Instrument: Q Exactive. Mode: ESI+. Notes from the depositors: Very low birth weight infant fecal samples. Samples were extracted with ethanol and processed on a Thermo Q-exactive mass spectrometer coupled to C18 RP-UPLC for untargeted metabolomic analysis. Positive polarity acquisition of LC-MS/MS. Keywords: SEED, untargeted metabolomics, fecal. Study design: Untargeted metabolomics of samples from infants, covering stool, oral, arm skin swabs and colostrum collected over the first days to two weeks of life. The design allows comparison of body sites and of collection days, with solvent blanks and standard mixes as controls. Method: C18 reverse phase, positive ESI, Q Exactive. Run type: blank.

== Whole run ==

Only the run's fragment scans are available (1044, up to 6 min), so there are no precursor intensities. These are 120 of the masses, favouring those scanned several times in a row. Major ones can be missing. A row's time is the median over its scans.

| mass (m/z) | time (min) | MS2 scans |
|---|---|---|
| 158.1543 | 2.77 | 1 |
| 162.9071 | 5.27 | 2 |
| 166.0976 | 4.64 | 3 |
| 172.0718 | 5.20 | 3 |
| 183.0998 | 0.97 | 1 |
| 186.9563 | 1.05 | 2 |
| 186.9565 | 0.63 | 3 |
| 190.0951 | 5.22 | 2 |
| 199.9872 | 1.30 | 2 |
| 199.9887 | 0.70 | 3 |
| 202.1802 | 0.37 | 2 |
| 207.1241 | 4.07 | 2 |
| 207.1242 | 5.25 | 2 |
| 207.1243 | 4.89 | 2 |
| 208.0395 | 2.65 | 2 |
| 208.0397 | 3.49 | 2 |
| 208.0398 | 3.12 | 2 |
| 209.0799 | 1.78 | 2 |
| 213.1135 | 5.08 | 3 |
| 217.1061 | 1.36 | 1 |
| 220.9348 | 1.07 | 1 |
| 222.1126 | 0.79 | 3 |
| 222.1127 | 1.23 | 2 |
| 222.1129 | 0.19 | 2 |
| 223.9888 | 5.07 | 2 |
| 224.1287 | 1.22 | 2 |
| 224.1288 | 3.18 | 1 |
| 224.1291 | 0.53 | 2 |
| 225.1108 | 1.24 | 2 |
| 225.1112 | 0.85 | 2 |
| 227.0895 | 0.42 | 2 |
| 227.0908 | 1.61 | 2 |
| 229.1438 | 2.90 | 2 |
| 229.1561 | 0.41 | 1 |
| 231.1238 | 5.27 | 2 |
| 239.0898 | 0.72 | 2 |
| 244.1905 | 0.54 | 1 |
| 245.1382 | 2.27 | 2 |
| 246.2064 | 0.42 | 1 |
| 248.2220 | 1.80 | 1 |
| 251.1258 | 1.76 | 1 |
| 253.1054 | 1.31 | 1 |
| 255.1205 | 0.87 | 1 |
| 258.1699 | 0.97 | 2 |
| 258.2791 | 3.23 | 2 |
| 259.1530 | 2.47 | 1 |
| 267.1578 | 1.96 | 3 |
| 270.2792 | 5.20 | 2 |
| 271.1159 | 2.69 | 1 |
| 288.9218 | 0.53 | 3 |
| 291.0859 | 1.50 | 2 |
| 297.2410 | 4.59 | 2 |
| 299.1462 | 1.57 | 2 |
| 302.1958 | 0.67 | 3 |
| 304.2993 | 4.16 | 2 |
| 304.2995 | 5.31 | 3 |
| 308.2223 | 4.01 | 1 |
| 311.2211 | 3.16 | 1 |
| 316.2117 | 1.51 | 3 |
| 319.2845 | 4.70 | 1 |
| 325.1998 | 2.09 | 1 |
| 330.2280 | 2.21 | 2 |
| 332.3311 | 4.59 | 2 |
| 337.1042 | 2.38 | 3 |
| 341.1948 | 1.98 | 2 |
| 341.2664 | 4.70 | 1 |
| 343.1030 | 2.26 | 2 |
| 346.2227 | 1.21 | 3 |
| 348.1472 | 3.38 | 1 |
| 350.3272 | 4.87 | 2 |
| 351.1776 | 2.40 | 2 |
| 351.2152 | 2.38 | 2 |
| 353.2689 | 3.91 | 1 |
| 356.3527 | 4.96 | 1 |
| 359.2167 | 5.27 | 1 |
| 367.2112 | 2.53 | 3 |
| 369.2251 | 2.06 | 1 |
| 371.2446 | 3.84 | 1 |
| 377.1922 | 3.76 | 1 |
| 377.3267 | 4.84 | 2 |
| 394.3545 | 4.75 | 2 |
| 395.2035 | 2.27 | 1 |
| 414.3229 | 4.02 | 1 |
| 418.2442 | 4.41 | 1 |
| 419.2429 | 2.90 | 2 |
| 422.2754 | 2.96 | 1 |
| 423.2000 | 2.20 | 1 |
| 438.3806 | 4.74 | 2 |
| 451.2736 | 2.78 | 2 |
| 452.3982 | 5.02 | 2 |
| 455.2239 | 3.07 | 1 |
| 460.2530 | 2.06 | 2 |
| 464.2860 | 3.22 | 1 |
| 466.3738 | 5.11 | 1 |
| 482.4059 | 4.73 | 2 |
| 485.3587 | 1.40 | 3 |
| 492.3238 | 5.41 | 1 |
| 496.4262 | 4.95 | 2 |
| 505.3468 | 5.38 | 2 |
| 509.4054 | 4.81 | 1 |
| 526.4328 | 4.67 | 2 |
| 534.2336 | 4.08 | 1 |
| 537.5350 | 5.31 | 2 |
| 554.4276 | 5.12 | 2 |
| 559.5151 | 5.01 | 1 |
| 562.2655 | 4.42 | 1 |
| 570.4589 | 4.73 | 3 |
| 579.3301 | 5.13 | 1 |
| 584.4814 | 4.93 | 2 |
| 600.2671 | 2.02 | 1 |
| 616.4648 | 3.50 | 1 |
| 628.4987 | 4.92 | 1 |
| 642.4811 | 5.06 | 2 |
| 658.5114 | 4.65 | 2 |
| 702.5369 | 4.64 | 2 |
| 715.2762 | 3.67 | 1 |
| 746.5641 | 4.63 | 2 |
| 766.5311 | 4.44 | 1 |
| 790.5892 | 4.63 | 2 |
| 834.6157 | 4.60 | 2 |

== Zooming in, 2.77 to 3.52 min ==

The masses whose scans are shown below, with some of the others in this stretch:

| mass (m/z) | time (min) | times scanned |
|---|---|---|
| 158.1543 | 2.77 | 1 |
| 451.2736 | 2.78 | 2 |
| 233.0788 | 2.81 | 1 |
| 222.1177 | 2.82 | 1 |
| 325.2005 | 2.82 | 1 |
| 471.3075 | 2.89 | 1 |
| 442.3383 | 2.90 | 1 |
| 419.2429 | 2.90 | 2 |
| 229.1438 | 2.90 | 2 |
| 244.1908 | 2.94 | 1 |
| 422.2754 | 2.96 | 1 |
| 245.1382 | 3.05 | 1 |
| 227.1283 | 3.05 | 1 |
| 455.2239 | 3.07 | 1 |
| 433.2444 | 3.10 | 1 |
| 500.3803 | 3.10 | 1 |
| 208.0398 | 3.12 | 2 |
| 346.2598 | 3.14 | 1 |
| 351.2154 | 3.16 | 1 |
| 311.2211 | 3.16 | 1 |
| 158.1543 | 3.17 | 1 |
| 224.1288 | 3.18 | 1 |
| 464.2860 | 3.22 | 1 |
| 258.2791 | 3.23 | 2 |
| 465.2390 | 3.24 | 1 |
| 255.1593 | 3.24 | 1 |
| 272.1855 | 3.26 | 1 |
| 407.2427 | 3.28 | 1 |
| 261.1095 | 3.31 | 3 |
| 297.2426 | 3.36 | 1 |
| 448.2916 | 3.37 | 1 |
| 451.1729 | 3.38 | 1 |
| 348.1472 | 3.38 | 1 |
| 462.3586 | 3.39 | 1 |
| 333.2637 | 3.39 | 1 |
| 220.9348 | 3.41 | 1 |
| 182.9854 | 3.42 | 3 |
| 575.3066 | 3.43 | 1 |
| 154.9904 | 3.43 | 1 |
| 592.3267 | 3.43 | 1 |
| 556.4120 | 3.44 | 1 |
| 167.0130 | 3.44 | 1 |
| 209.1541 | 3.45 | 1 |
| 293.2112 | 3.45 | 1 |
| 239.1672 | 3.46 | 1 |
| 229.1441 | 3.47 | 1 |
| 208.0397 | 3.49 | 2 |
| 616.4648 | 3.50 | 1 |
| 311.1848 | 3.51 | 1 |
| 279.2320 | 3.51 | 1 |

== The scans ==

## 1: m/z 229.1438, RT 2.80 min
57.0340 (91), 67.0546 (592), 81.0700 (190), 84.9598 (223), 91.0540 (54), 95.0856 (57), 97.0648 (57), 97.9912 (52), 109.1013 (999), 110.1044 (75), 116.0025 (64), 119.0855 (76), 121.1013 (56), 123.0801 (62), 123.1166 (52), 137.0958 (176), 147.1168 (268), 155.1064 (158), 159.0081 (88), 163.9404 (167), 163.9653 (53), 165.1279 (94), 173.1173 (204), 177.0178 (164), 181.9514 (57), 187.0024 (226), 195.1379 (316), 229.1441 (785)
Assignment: C12H21O4+; most likely C12H20O4 as [M+H]+. No structure assigned.
Assigned peaks:
  m/z 57.0340 C3H5O+
  m/z 67.0546 C5H7+
  m/z 81.0700 C6H9+
  m/z 91.0540 C7H7+
  m/z 95.0856 C7H11+
  m/z 97.0648 C6H9O+
  m/z 109.1013 C8H13+
  m/z 119.0855 C9H11+
  m/z 121.1013 C9H13+
  m/z 123.0801 C8H11O+
  m/z 123.1166 C9H15+
  m/z 137.0958 C9H13O+
  m/z 147.1168 C11H15+
  m/z 155.1064 C9H15O2+
  m/z 165.1279 C11H17O+
  m/z 173.1173 C9H17O3+
  m/z 229.1441 C12H21O4+ (precursor)

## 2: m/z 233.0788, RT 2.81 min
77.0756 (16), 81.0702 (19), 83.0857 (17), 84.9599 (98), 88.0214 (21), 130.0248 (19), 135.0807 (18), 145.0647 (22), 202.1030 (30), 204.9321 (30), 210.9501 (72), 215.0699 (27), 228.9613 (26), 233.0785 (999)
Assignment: Likely inorganic or metal-containing ion. A better scan would help confirm this.

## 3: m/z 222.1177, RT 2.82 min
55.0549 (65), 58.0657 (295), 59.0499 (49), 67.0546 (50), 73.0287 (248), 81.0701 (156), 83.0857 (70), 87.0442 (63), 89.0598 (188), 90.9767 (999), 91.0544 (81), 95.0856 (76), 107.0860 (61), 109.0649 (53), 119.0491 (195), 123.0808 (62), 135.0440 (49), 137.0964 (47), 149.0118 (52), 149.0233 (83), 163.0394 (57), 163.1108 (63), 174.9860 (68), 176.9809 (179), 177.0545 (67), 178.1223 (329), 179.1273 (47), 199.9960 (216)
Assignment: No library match. No formula scored well. Fragments with one fitting formula: 89.0598 C4H9O2+, 87.0442 C4H7O2+, 83.0857 C6H11+, 73.0287 C3H5O2+, 58.0657 C3H8N+, 55.0549 C4H7+. Often a marker: 89.0598 (polyethylene glycol unit); isomers are possible.

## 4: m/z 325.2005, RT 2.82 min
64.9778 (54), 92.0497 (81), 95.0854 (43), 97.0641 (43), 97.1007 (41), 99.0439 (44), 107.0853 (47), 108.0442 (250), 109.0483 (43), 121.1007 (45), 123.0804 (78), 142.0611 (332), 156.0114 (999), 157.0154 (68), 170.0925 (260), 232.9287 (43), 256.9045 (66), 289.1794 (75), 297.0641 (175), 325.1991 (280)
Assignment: Tentative composition C18H29O5+. This spectrum alone may not be enough to confirm it.

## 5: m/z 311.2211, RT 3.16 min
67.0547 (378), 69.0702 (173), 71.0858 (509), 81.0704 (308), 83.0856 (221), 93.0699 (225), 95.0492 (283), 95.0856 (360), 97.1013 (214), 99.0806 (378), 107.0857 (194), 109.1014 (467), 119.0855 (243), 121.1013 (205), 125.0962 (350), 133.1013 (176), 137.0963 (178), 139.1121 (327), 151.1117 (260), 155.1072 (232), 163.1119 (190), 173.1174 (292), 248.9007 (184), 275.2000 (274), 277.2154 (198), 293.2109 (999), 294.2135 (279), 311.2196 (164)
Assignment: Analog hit: FA 18:3;O | [M+H]+ | delta +15.9949 | +O. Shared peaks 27, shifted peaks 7. Likely C18H30O4, observed as [M+H]+. Treat the relationship as a lead only.
Assigned peaks:
  m/z 67.0547 C5H7+
  m/z 69.0702 C5H9+
  m/z 71.0858 C5H11+
  m/z 81.0704 C6H9+
  m/z 83.0856 C6H11+
  m/z 93.0699 C7H9+
  m/z 95.0492 C6H7O+
  m/z 95.0856 C7H11+
  m/z 97.1013 C7H13+
  m/z 99.0806 C6H11O+
  m/z 107.0857 C8H11+
  m/z 109.1014 C8H13+
  m/z 119.0855 C9H11+
  m/z 121.1013 C9H13+
  m/z 125.0962 C8H13O+
  m/z 133.1013 C10H13+
  m/z 137.0963 C9H13O+
  m/z 139.1121 C9H15O+
  m/z 151.1117 C10H15O+
  m/z 163.1119 C11H15O+
  m/z 293.2109 C18H29O3+
  m/z 311.2196 C18H31O4+ (precursor)

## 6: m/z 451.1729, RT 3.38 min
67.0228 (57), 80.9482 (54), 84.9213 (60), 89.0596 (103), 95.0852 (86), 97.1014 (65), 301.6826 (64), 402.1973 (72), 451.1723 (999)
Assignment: Tentative composition C24H28NaO7+. Another ion of the same compound would help confirm this.

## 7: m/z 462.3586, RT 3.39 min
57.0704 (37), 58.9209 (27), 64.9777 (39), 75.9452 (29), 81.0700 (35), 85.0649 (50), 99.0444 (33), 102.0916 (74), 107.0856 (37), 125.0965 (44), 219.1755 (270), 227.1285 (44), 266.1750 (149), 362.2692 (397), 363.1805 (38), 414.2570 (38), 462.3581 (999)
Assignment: C28H48NO4+; most likely C28H47NO4 as [M+H]+. No structure assigned.
Possible structures for C28H47NO4 [M+H]+ (probability):
  CC(C)(C)c1cc(CCC(=O)OCCN2C(C)(C)CC(O)CC2(C)C)cc(C(C)(C)C)c1O (in silico) (0.21)
  CC(C)(C)c1cc(CCC(=O)OC2CC(C)(C)N(CCO)C(C)(C)C2)cc(C(C)(C)C)c1O (0.04)
  CCCCc1cc(CCC(=O)OCCN2C(C)(C)CC(O)CC2(C)C)cc(CCCC)c1O (0.04)
  other (0.71)
Assigned peaks:
  m/z 57.0704 C4H9+
  m/z 81.0700 C6H9+
  m/z 85.0649 C5H9O+
  m/z 99.0444 C5H7O2+
  m/z 102.0916 C5H12NO+
  m/z 107.0856 C8H11+
  m/z 125.0965 C8H13O+
  m/z 219.1755 C15H23O+
  m/z 227.1285 C12H19O4+
  m/z 266.1750 C15H24NO3+
  m/z 362.2692 C22H36NO3+
  m/z 462.3581 C28H48NO4+ (precursor)

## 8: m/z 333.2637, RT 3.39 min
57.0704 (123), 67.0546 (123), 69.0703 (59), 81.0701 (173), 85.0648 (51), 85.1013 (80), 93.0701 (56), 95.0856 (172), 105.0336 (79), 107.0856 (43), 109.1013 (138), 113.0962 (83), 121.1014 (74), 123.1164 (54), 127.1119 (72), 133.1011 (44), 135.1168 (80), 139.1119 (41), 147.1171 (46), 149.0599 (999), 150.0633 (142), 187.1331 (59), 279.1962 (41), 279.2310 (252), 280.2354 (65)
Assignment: Composition C18H37O5+; not identified further.

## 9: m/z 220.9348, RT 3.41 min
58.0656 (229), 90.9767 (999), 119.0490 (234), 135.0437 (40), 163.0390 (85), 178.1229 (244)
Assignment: Likely inorganic or metal-containing ion. A better scan would help confirm this.

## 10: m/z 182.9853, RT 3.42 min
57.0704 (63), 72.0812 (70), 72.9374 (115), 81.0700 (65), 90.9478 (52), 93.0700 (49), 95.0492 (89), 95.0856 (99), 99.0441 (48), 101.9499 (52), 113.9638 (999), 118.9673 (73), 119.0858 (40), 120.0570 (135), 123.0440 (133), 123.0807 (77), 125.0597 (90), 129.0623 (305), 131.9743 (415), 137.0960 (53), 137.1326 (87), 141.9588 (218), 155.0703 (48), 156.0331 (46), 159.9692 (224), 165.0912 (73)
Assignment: Probably not a sample metabolite as such: iron adduct ion, FeC5H7N2O2+. A better scan would help confirm this.

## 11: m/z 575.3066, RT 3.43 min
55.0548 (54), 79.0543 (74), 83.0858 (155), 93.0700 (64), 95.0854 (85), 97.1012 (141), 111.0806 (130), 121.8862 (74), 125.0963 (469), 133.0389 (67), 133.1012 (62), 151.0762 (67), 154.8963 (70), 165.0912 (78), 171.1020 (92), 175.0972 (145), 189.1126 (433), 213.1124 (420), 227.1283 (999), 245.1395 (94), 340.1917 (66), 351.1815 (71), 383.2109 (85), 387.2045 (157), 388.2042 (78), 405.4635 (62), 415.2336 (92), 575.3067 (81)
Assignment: Tentative composition C28H47O12+.
Assigned peaks:
  m/z 55.0548 C4H7+
  m/z 79.0543 C6H7+
  m/z 83.0858 C6H11+
  m/z 93.0700 C7H9+
  m/z 95.0854 C7H11+
  m/z 97.1012 C7H13+
  m/z 111.0806 C7H11O+
  m/z 125.0963 C8H13O+
  m/z 133.1012 C10H13+
  m/z 151.0762 C9H11O2+
  m/z 165.0912 C10H13O2+
  m/z 171.1020 C9H15O3+
  m/z 175.0972 C8H15O4+
  m/z 189.1126 C9H17O4+
  m/z 213.1124 C11H17O4+
  m/z 227.1283 C12H19O4+
  m/z 245.1395 C12H21O5+
  m/z 351.1815 C19H27O6+
  m/z 415.2336 C21H35O8+
  m/z 575.3067 C28H47O12+ (precursor)

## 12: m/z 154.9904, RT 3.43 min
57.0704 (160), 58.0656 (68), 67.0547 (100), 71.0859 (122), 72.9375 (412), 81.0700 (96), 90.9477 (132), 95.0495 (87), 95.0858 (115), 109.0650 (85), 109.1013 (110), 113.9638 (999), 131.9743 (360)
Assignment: Probably not a sample metabolite as such: iron adduct ion, FeC4H7N2O+.

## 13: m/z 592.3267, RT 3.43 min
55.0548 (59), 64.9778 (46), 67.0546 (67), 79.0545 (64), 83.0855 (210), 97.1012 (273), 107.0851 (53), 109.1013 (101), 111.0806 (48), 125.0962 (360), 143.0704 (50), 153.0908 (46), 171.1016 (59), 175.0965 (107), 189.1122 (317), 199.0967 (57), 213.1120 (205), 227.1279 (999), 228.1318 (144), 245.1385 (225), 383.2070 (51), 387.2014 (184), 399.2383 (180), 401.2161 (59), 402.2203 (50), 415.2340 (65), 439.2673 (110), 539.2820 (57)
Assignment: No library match. No formula scored well. Fragments with one fitting formula: 109.1013 C8H13+, 107.0851 C8H11+, 97.1012 C7H13+, 83.0855 C6H11+, 79.0545 C6H7+, 67.0546 C5H7+, 55.0548 C4H7+.

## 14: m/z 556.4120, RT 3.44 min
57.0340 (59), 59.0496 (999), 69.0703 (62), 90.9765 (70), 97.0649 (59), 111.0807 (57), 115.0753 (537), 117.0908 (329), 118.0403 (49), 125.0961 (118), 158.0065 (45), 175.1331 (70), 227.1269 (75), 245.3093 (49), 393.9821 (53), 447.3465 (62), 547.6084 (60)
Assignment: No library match. Candidate ion formulas, none certain: C33H54N3O4+, score 0.13. Fragments with one fitting formula: 69.0703 C5H9+, 59.0496 C3H7O+, 57.0340 C3H5O+.

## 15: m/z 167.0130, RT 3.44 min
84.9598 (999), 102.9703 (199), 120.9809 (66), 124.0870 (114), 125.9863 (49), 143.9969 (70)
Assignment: Likely inorganic or metal-containing ion.

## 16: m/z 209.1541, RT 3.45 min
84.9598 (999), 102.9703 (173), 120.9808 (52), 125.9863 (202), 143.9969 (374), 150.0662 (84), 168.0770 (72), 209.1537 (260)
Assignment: Tentative composition C13H21O2+. This spectrum alone may not be enough to confirm it. Much of the strong signal is not assigned to this ion.

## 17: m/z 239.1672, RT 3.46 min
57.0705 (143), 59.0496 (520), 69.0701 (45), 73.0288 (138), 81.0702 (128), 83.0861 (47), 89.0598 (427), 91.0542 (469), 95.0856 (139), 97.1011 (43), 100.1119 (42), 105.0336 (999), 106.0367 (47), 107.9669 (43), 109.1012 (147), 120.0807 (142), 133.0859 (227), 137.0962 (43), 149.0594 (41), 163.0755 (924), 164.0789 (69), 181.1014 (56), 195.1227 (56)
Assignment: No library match. No formula scored well.

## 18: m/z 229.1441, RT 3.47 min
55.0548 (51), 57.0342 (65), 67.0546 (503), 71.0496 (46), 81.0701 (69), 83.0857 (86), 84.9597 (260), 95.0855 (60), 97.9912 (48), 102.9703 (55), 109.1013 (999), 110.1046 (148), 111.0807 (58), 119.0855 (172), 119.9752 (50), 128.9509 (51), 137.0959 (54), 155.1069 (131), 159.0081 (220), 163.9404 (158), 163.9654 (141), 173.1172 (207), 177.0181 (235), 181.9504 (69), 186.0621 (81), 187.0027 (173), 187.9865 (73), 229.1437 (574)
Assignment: C12H21O4+; most likely C12H20O4 as [M+H]+. No structure assigned.
Assigned peaks:
  m/z 55.0548 C4H7+
  m/z 57.0342 C3H5O+
  m/z 67.0546 C5H7+
  m/z 71.0496 C4H7O+
  m/z 81.0701 C6H9+
  m/z 83.0857 C6H11+
  m/z 95.0855 C7H11+
  m/z 109.1013 C8H13+
  m/z 111.0807 C7H11O+
  m/z 119.0855 C9H11+
  m/z 137.0959 C9H13O+
  m/z 155.1069 C9H15O2+
  m/z 173.1172 C9H17O3+
  m/z 229.1437 C12H21O4+ (precursor)

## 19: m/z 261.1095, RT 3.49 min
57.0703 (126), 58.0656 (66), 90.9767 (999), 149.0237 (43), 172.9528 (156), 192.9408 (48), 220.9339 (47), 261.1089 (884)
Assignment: Likely inorganic or metal-containing ion.

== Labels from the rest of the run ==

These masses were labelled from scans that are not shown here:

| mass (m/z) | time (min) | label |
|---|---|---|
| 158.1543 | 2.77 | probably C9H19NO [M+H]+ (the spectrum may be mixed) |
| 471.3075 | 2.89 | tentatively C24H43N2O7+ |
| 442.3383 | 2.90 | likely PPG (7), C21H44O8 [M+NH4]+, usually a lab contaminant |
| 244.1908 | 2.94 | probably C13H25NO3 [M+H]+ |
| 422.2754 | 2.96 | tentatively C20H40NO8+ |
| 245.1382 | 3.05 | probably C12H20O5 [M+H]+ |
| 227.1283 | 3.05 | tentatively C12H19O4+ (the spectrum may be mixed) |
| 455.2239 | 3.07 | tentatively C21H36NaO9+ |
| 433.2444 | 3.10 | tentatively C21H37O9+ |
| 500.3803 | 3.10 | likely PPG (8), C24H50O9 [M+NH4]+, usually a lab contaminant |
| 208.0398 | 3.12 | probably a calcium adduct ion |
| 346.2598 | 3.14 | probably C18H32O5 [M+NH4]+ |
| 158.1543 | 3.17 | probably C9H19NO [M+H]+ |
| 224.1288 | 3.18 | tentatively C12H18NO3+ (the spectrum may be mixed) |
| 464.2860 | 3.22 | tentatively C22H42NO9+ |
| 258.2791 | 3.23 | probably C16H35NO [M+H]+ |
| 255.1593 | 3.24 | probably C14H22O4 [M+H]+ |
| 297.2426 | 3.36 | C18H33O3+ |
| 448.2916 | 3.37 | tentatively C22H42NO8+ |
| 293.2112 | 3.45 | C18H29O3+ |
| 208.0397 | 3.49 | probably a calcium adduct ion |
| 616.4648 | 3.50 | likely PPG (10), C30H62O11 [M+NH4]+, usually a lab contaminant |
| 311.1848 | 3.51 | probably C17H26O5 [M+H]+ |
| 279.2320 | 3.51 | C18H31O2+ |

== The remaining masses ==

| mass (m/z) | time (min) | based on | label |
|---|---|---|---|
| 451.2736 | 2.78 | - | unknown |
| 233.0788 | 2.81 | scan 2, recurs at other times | probably an inorganic or metal-containing ion (perhaps background, or a peak's tail) |
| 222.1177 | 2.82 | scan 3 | unknown |
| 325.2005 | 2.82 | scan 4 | tentatively C18H29O5+ |
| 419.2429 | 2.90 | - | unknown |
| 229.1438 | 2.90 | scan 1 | probably C12H20O4 [M+H]+ |
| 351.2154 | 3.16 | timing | probably [M+Na]+ of the molecule that gives 346.2598 (C18H32O5) |
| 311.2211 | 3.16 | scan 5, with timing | probably [M+H-H2O]+ of the molecule that gives 346.2598 (C18H32O5) |
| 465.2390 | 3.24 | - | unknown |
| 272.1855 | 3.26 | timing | probably [M+NH4]+ of the molecule that gives 255.1593 (C14H22O4) |
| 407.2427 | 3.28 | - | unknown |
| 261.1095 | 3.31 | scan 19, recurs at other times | probably an inorganic or metal-containing ion (perhaps background, or a peak's tail) |
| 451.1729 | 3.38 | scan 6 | tentatively C24H28NaO7+ |
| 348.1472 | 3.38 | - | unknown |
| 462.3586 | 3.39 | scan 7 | probably C28H47NO4 [M+H]+ |
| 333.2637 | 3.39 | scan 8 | probably C18H37O5+ |
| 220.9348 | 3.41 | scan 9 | probably an inorganic or metal-containing ion |
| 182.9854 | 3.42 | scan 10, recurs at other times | probably an iron adduct ion (perhaps background, or a peak's tail) |
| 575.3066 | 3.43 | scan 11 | tentatively C28H47O12+ |
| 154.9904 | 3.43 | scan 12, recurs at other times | probably an iron adduct ion (perhaps background, or a peak's tail) |
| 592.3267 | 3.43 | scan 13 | unknown |
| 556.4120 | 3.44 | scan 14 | unknown |
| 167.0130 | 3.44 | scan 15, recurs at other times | probably an inorganic or metal-containing ion (perhaps background, or a peak's tail) |
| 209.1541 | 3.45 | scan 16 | tentatively C13H21O2+ (the spectrum may be mixed) |
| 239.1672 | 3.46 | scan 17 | unknown |
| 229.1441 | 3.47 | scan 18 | probably C12H20O4 [M+H]+ |

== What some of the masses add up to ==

- At 3.14 min, 3 masses probably come from one molecule, C18H32O5: 346.2598 [M+NH4]+, 351.2154 [M+Na]+ and 311.2211 [M+H-H2O]+.
- At 3.24 min, 2 masses probably come from one molecule, C14H22O4: 255.1593 [M+H]+ and 272.1855 [M+NH4]+.